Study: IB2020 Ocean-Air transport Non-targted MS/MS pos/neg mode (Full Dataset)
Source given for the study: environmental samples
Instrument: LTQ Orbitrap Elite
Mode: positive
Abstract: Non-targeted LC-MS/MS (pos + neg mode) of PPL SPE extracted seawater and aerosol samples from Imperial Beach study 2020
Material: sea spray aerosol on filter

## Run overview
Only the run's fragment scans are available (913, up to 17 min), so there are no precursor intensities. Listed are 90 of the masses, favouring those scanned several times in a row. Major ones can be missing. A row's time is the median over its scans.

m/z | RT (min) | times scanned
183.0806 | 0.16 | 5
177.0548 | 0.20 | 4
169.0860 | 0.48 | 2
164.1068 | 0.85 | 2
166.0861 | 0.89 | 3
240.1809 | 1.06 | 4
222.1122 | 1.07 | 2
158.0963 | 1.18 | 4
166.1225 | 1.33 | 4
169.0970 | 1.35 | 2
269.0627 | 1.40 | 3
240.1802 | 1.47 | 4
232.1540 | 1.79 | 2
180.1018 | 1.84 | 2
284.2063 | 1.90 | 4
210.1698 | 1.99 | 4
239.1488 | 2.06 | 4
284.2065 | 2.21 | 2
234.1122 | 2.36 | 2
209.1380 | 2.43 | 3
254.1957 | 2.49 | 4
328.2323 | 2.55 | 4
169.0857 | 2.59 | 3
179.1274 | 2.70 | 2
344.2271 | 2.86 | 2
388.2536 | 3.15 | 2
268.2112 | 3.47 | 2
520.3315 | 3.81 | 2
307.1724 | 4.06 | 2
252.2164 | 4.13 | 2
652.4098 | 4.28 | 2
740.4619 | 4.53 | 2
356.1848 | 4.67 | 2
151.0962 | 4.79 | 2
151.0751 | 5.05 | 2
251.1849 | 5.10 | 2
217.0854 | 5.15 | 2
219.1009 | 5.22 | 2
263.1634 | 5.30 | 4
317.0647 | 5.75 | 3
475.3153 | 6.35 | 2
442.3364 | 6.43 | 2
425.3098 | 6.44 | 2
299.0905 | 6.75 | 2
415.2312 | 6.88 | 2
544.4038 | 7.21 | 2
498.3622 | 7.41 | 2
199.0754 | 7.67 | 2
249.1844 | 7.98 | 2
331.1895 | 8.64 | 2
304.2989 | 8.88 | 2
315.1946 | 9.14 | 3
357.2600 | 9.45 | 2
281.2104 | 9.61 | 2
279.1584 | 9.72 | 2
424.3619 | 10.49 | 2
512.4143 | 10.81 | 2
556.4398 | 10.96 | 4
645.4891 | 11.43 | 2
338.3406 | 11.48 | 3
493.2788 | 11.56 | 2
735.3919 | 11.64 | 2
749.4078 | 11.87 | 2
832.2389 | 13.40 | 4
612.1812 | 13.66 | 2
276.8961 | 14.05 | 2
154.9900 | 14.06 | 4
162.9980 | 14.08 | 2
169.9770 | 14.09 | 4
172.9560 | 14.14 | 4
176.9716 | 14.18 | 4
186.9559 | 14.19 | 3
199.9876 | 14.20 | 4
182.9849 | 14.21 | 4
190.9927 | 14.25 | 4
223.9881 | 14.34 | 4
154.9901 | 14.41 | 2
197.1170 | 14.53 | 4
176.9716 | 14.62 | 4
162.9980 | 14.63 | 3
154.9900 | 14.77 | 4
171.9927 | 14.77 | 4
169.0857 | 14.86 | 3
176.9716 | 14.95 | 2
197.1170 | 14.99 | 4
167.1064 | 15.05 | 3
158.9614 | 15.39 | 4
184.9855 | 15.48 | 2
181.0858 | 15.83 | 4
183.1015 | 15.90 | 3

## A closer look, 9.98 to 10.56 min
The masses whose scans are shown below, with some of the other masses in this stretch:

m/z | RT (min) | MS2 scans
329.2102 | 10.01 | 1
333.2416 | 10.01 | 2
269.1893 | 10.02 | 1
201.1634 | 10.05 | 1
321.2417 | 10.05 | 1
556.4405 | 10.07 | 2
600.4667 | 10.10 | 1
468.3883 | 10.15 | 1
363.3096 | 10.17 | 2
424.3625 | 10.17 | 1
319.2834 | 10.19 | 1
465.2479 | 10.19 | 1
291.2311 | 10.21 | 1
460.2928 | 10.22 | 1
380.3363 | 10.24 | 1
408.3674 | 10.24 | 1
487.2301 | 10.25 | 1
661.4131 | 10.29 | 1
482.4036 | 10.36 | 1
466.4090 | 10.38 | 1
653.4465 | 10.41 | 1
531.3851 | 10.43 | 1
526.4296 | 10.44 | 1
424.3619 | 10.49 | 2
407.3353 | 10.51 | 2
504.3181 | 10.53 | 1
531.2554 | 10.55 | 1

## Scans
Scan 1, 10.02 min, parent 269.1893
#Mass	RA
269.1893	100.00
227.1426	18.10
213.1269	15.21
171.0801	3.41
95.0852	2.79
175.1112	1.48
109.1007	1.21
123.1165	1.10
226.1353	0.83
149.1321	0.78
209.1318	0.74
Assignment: Ion formula C19H25O+; adduct and structure open. (p = 1.00).
Peaks: 95.0852: C7H11+ | 109.1007: C8H13+ | 123.1165: C9H15+ | 149.1321: C11H17+ | 171.0801: C12H11O+ (C7H14 lost) | 175.1112: C12H15O+ (C7H10 lost) | 209.1318: C16H17+ (C3H8O lost) | 213.1269: C15H17O+ (C4H8 lost) | 227.1426: C16H19O+ (C3H6 lost) | 269.1893: C19H25O+ precursor

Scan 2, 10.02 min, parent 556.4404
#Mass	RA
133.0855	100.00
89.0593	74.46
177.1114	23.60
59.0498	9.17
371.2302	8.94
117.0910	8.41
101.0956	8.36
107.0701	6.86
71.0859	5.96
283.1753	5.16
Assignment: Tentatively Octaethylene glycol monododecyl ether, CCCCCCCCCCCCOCCOCCOCCOCCOCCOCCOCCOCCO or a related isomer (C28H58O9, [M+NH4]+). (p = 0.54). Class: Organooxygen compounds.
Peaks: 59.0498: C3H7O+ | 71.0859: C5H11+ | 89.0593: C4H9O2+ | 101.0956: C6H13O+ | 107.0701: C4H11O3+ | 117.0910: C6H13O2+ | 133.0855: C6H13O3+ | 177.1114: C8H17O4+ | 283.1753: C12H27O7+

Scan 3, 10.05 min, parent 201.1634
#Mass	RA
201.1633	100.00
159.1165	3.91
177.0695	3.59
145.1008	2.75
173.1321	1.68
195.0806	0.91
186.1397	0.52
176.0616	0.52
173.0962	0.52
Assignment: Ion formula C15H21+; adduct and structure open. (p = 0.96).
Peaks: 145.1008: C11H13+ (C4H8 lost) | 159.1165: C12H15+ (C3H6 lost) | 173.1321: C13H17+ (C2H4 lost) | 186.1397: C14H18+• | 201.1633: C15H21+ precursor

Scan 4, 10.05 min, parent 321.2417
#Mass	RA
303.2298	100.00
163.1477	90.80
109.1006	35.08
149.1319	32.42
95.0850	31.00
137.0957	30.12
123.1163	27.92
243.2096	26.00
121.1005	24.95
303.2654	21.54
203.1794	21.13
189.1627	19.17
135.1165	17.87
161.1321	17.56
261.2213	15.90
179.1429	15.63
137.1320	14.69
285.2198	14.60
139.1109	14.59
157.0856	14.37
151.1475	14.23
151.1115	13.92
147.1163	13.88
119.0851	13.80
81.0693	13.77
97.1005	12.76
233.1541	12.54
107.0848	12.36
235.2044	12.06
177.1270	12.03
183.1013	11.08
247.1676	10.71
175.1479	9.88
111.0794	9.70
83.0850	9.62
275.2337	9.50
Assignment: Ion C20H33O3+, likely [M+H]+ of C20H32O3; structure open. (p = 0.90). Class: Prenol lipids.
Possible structures for C20H32O3 [M+H]+ (probability): Grindelic acid, CC1=CCC2C(C)(C)CCCC2(C)C12CCC(C)(CC(=O)O)O2: 0.38 | not listed: 0.62
Peaks: 81.0693: C6H9+ | 83.0850: C6H11+ | 95.0850: C7H11+ | 97.1005: C7H13+ | 107.0848: C8H11+ | 109.1006: C8H13+ | 111.0794: C7H11O+ | 119.0851: C9H11+ | 121.1005: C9H13+ | 123.1163: C9H15+ | 135.1165: C10H15+ | 137.0957: C9H13O+ | 137.1320: C10H17+ | 139.1109: C9H15O+ | 147.1163: C11H15+ | 149.1319: C11H17+ | 151.1115: C10H15O+ | 151.1475: C11H19+ | 157.0856: C8H13O3+ | 161.1321: C12H17+ | 163.1477: C12H19+ | 175.1479: C13H19+ | 177.1270: C12H17O+ | 179.1429: C12H19O+ | 183.1013: C10H15O3+ | 189.1627: C14H21+ | 203.1794: C15H23+ | 235.2044: C16H27O+ (C4H6O2 lost) | 243.2096: C18H27+ (C2H6O3 lost) | 247.1676: C16H23O2+ (C4H10O lost) | 261.2213: C18H29O+ (C2H4O2 lost) | 285.2198: C20H29O+ (2 H2O lost)

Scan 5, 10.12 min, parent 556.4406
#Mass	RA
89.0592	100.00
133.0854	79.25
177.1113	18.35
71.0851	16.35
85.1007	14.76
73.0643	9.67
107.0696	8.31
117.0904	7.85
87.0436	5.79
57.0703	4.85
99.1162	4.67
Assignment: Tentatively Octaethylene glycol monododecyl ether, CCCCCCCCCCCCOCCOCCOCCOCCOCCOCCOCCOCCO or a related isomer (C28H58O9, [M+NH4]+). (p = 0.56). Class: Organooxygen compounds.
Peaks: 57.0703: C4H9+ | 71.0851: C5H11+ | 73.0643: C4H9O+ | 85.1007: C6H13+ | 87.0436: C4H7O2+ | 89.0592: C4H9O2+ | 99.1162: C7H15+ | 107.0696: C4H11O3+ | 117.0904: C6H13O2+ | 133.0854: C6H13O3+ | 177.1113: C8H17O4+

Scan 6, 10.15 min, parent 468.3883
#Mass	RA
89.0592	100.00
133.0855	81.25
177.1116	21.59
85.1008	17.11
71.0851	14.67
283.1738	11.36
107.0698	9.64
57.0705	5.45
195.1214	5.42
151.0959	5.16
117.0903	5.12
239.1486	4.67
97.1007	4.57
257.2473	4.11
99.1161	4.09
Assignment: Ion C24H54NO7+, likely [M+NH4]+ of C24H50O7; structure open. (p = 0.81).
Possible structures for C24H50O7 [M+NH4]+ (probability): Hexaethylene glycol monododecyl ether, CCCCCCCCCCCCOCCOCCOCCOCCOCCOCCO: 0.38 | CCCCCCCCCCC(C)OCCOCCOCCOCCOCCOCCO (in silico): 0.05 | not listed: 0.57
Peaks: 57.0705: C4H9+ | 71.0851: C5H11+ | 85.1008: C6H13+ | 97.1007: C7H13+ | 99.1161: C7H15+ | 107.0698: C4H11O3+ | 117.0903: C6H13O2+ | 151.0959: C6H15O4+ | 195.1214: C8H19O5+ | 239.1486: C10H23O6+ | 257.2473: C16H33O2+ | 283.1738: C12H27O7+

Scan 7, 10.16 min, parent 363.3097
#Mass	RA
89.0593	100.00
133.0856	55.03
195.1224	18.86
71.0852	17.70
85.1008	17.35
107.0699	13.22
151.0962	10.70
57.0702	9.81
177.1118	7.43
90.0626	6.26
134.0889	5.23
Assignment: Tentatively 3,6,9,12-Tetraoxatetracosan-1-ol, CCCCCCCCCCCCOCCOCCOCCOCCO or a related isomer (C20H42O5, [M+H]+). (p = 0.66). Class: Organooxygen compounds.
Peaks: 57.0702: C4H9+ | 71.0852: C5H11+ | 85.1008: C6H13+ | 107.0699: C4H11O3+ | 151.0962: C6H15O4+ | 195.1224: C8H19O5+

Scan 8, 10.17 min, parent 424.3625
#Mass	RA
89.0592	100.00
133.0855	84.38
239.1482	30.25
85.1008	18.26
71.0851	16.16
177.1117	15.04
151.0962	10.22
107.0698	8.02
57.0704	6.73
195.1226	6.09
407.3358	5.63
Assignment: Likely Laureth-5, CCCCCCCCCCCCOCCOCCOCCOCCOCCO or a close isomer (C22H46O6, [M+NH4]+). (p = 0.81). Class: Organooxygen compounds.
Peaks: 57.0704: C4H9+ | 71.0851: C5H11+ | 85.1008: C6H13+ | 107.0698: C4H11O3+ | 151.0962: C6H15O4+ | 195.1226: C8H19O5+ | 239.1482: C10H23O6+ | 407.3358: C22H47O6+ (NH3 lost)

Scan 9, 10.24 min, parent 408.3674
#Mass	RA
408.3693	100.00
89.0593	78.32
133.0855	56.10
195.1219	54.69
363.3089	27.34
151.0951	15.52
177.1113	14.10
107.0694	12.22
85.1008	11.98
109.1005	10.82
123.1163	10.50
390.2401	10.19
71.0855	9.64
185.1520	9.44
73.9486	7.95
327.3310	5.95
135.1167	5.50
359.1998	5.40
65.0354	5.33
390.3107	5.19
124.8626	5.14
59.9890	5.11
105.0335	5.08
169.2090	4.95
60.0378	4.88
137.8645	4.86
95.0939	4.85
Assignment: Ion C22H50NO5+, likely [M+NH4]+ of C22H46O5; structure open. (p = 0.76).
Possible structures for C22H46O5 [M+NH4]+ (probability): 2-[2-[2-(2-tetradecoxyethoxy)ethoxy]ethoxy]ethanol, CCCCCCCCCCCCCCOCCOCCOCCOCCO: 0.52 | not listed: 0.48
Peaks: 71.0855: C5H11+ | 85.1008: C6H13+ | 107.0694: C4H11O3+ | 109.1005: C8H13+ | 123.1163: C9H15+ | 135.1167: C10H15+ | 151.0951: C6H15O4+ | 195.1219: C8H19O5+ | 363.3089: C20H43O5+ (C2H7N lost) | 408.3693: C22H50NO5+ precursor

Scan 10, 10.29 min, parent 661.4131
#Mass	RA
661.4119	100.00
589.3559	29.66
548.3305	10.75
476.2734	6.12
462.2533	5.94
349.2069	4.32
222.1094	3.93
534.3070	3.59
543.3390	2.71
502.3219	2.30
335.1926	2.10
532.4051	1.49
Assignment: Ion C33H58N4NaO8+, likely [M+Na]+ of C33H58N4O8; structure open. (p = 0.92). Class: Peptidomimetics.
Possible structures for C33H58N4O8 [M+Na]+ (probability): CC(C)CC1NC(=O)C(C(C)C)NC(=O)CC(C)COC(=O)C(CC(C)C)N(C)C(=O)C(C(C)C)NC(=O)C(C(C)C)OC1=O: 0.14 | Sporidesmolide-I, CC(C)CC1N=C(O)C(C(C)C)N=C(O)C(C(C)C)OC(=O)C(CC(C)C)N(C)C(=O)C(C(C)C)N=C(O)C(C(C)C)OC1=O: 0.05 | not listed: 0.81
Peaks: 222.1094: C10H17NNaO3+ | 335.1926: C16H28N2NaO4+ | 349.2069: C14H29N4O6+ | 476.2734: C25H38N3O6+ | 661.4119: C33H58N4NaO8+ precursor

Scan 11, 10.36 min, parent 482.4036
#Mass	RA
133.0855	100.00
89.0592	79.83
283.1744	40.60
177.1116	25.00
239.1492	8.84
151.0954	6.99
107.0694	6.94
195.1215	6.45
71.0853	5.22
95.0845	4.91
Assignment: Ion C25H56NO7+, likely [M+NH4]+ of C25H52O7; structure open. (p = 0.88). Class: Organooxygen compounds.
Possible structures for C25H52O7 [M+NH4]+ (probability): CCCCCCCCCCCCCOCCOCCOCCOCCOCCOCCO: 0.27 | CCCCCCCCCCCC(C)OCCOCCOCCOCCOCCOCCO (in silico): 0.08 | not listed: 0.65
Peaks: 71.0853: C5H11+ | 95.0845: C7H11+ | 107.0694: C4H11O3+ | 151.0954: C6H15O4+ | 195.1215: C8H19O5+ | 283.1744: C12H27O7+

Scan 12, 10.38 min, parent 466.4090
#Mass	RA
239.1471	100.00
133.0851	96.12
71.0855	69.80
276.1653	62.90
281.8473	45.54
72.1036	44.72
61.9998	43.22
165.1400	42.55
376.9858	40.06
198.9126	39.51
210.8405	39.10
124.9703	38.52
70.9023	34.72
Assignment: Best ion formula, uncertain: C25H56NO6+. A better scan would help confirm this.

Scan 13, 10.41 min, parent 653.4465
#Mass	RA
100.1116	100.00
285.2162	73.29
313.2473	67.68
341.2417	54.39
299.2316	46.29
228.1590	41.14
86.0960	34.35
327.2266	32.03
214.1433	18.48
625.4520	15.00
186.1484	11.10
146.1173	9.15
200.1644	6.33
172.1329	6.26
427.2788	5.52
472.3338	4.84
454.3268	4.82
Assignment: Tentatively Sporidesmolide II, CCC(C)C1N=C(O)C(C(C)C)OC(=O)C(CC(C)C)N(C)C(=O)C(C(C)C)N=C(O)C(C(C)C)OC(=O)C(CC(C)C)N=C1O or a related isomer (C34H60N4O8, [M+H]+). (p = 0.51). Class: Peptidomimetics.
Possible structures for C34H60N4O8 [M+H]+ (probability): Sporidesmolide II, CCC(C)C1N=C(O)C(C(C)C)OC(=O)C(CC(C)C)N(C)C(=O)C(C(C)C)N=C(O)C(C(C)C)OC(=O)C(CC(C)C)N=C1O: 0.41 | CC(C)CC1NC(=O)C(C(C)C)NC(=O)C(C(C)C)OC(=O)C(CC(C)C)N(C)C(=O)C(C(C)C)NC(=O)C(CC(C)C)OC1=O: 0.10 | not listed: 0.49
Peaks: 86.0960: C5H12N+ | 100.1116: C6H14N+ | 146.1173: C7H16NO2+ | 172.1329: C9H18NO2+ | 186.1484: C10H20NO2+ | 200.1644: C11H22NO2+ | 214.1433: C11H20NO3+ | 228.1590: C12H22NO3+ | 285.2162: C15H29N2O3+ | 299.2316: C16H31N2O3+ | 313.2473: C17H33N2O3+ | 327.2266: C17H31N2O4+ | 341.2417: C18H33N2O4+ | 427.2788: C22H39N2O6+ | 454.3268: C24H44N3O5+ | 625.4520: C33H61N4O7+ (CO lost)

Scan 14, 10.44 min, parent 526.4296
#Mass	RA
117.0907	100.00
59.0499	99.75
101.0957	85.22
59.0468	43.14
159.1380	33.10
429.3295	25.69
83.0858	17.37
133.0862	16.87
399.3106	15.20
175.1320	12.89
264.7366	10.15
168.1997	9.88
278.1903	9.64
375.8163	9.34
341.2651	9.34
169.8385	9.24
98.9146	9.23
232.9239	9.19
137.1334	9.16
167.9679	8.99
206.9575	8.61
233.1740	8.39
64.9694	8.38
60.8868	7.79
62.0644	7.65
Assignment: Ion C27H60NO8+, likely [M+NH4]+ of C27H56O8; structure open. (p = 0.90). Class: Organooxygen compounds. A better scan would help confirm this.
Peaks: 59.0499: C3H7O+ | 83.0858: C6H11+ | 101.0957: C6H13O+ | 117.0907: C6H13O2+ | 159.1380: C9H19O2+ | 175.1320: C9H19O3+ | 233.1740: C12H25O4+

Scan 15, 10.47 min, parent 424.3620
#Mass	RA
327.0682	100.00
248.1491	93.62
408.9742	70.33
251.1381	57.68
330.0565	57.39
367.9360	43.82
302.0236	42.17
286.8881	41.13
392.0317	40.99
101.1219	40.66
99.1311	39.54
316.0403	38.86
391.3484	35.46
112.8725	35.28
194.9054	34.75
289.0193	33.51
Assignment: Ion formula C22H50NO6+; adduct and structure open. A better scan would help confirm this.

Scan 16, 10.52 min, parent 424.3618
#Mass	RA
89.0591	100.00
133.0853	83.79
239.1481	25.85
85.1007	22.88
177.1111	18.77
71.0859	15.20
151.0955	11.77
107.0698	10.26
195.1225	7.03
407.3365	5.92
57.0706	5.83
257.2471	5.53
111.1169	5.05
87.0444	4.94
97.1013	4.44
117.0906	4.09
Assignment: Likely Laureth-5, CCCCCCCCCCCCOCCOCCOCCOCCOCCO or a close isomer (C22H46O6, [M+NH4]+). (p = 0.81). Class: Organooxygen compounds.
Peaks: 57.0706: C4H9+ | 71.0859: C5H11+ | 85.1007: C6H13+ | 87.0444: C4H7O2+ | 97.1013: C7H13+ | 107.0698: C4H11O3+ | 111.1169: C8H15+ | 117.0906: C6H13O2+ | 151.0955: C6H15O4+ | 195.1225: C8H19O5+ | 239.1481: C10H23O6+ | 407.3365: C22H47O6+ (NH3 lost)

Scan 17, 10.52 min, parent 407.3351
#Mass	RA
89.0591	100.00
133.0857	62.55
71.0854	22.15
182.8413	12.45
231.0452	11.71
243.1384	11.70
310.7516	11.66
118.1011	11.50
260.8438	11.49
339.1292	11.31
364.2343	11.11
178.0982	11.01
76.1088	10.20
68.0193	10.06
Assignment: Comes out with scan 16, and together they fit one molecule, C22H46O6, as [M+NH4]+ there and [M+H]+ here. Likely Laureth-5, CCCCCCCCCCCCOCCOCCOCCOCCOCCO or a close isomer (C22H46O6, [M+H]+). (p = 0.71). Class: Organooxygen compounds.
Possible structures for C22H46O6 [M+H]+ (probability): Laureth-5, CCCCCCCCCCCCOCCOCCOCCOCCOCCO: 0.31 | CCCCCCCOCCOCCOCCOCCOCCOCCCCC: 0.11 | CCCCCCCCCC(C)COCCOCCOCCOCCOCCO: 0.04 | CCCCCCCCC(C)CCOCCOCCOCCOCCOCCO: 0.03 | CCCCCCCC(C)CCCOCCOCCOCCOCCOCCO: 0.03 | not listed: 0.48
Peaks: 71.0854: C5H11+

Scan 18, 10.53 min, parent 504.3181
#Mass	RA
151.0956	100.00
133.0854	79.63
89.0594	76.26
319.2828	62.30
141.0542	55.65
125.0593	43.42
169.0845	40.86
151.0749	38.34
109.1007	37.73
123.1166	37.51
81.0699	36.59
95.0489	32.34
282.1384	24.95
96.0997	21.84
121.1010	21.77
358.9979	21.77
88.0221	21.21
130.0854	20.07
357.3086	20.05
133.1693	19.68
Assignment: Likely siloxane background ion. A better scan would help confirm this. (p = 0.93)

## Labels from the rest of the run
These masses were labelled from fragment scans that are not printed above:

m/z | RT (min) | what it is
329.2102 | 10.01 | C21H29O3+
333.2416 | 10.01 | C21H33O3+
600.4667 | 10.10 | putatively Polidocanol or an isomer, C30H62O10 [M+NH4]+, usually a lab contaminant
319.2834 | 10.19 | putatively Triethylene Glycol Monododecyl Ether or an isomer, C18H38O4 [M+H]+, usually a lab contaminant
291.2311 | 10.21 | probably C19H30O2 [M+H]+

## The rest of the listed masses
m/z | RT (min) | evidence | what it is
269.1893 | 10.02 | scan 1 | C19H25O+
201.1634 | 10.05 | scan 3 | C15H21+
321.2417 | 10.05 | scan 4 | probably C20H32O3 [M+H]+
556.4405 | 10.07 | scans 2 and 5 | tentatively Octaethylene glycol monododecyl ether or an isomer, C28H58O9 [M+NH4]+, usually a lab contaminant
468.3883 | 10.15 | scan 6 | probably C24H50O7 [M+NH4]+, in a PEG-type series, so probably a contaminant
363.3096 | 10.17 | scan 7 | tentatively 3,6,9,12-Tetraoxatetracosan-1-ol or an isomer, C20H42O5 [M+H]+, usually a lab contaminant
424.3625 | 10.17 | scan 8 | likely Laureth-5 or an isomer, C22H46O6 [M+NH4]+, usually a lab contaminant
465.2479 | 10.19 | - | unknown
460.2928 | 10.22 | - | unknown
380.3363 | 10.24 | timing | probably [M+NH4]+ of the molecule that gives 363.3096 (tentatively 3,6,9,12-Tetraoxatetracosan-1-ol or an isomer), usually a lab contaminant
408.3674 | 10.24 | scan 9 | probably C22H46O5 [M+NH4]+, in a PEG-type series, so probably a contaminant
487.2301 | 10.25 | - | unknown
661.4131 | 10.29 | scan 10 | probably C33H58N4O8 [M+Na]+
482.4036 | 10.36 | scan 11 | probably C25H52O7 [M+NH4]+
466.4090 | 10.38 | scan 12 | tentatively C25H56NO6+
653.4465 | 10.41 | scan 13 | tentatively Sporidesmolide II or an isomer, C34H60N4O8 [M+H]+
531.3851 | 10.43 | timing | probably [M+Na]+ of the molecule that gives 526.4296 (C27H56O8)
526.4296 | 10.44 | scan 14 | probably C27H56O8 [M+NH4]+
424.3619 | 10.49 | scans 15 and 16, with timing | probably [M+NH4]+ of the molecule that gives 407.3353 (likely Laureth-5 or an isomer), usually a lab contaminant
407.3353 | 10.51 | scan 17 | likely Laureth-5 or an isomer, C22H46O6 [M+H]+, usually a lab contaminant
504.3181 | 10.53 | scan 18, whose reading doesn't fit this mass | unknown
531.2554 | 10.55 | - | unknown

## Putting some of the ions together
- At 10.17 min, 2 masses probably come from one molecule, tentatively 3,6,9,12-Tetraoxatetracosan-1-ol or an isomer (C20H42O5), usually a lab contaminant: 363.3096 [M+H]+ and 380.3363 [M+NH4]+.
- At 10.44 min, 2 masses probably come from one molecule, C27H56O8: 526.4296 [M+NH4]+ and 531.3851 [M+Na]+.
- At 10.51 min, 2 masses probably come from one molecule, likely Laureth-5 or an isomer (C22H46O6), usually a lab contaminant: 407.3353 [M+H]+ and 424.3619 [M+NH4]+.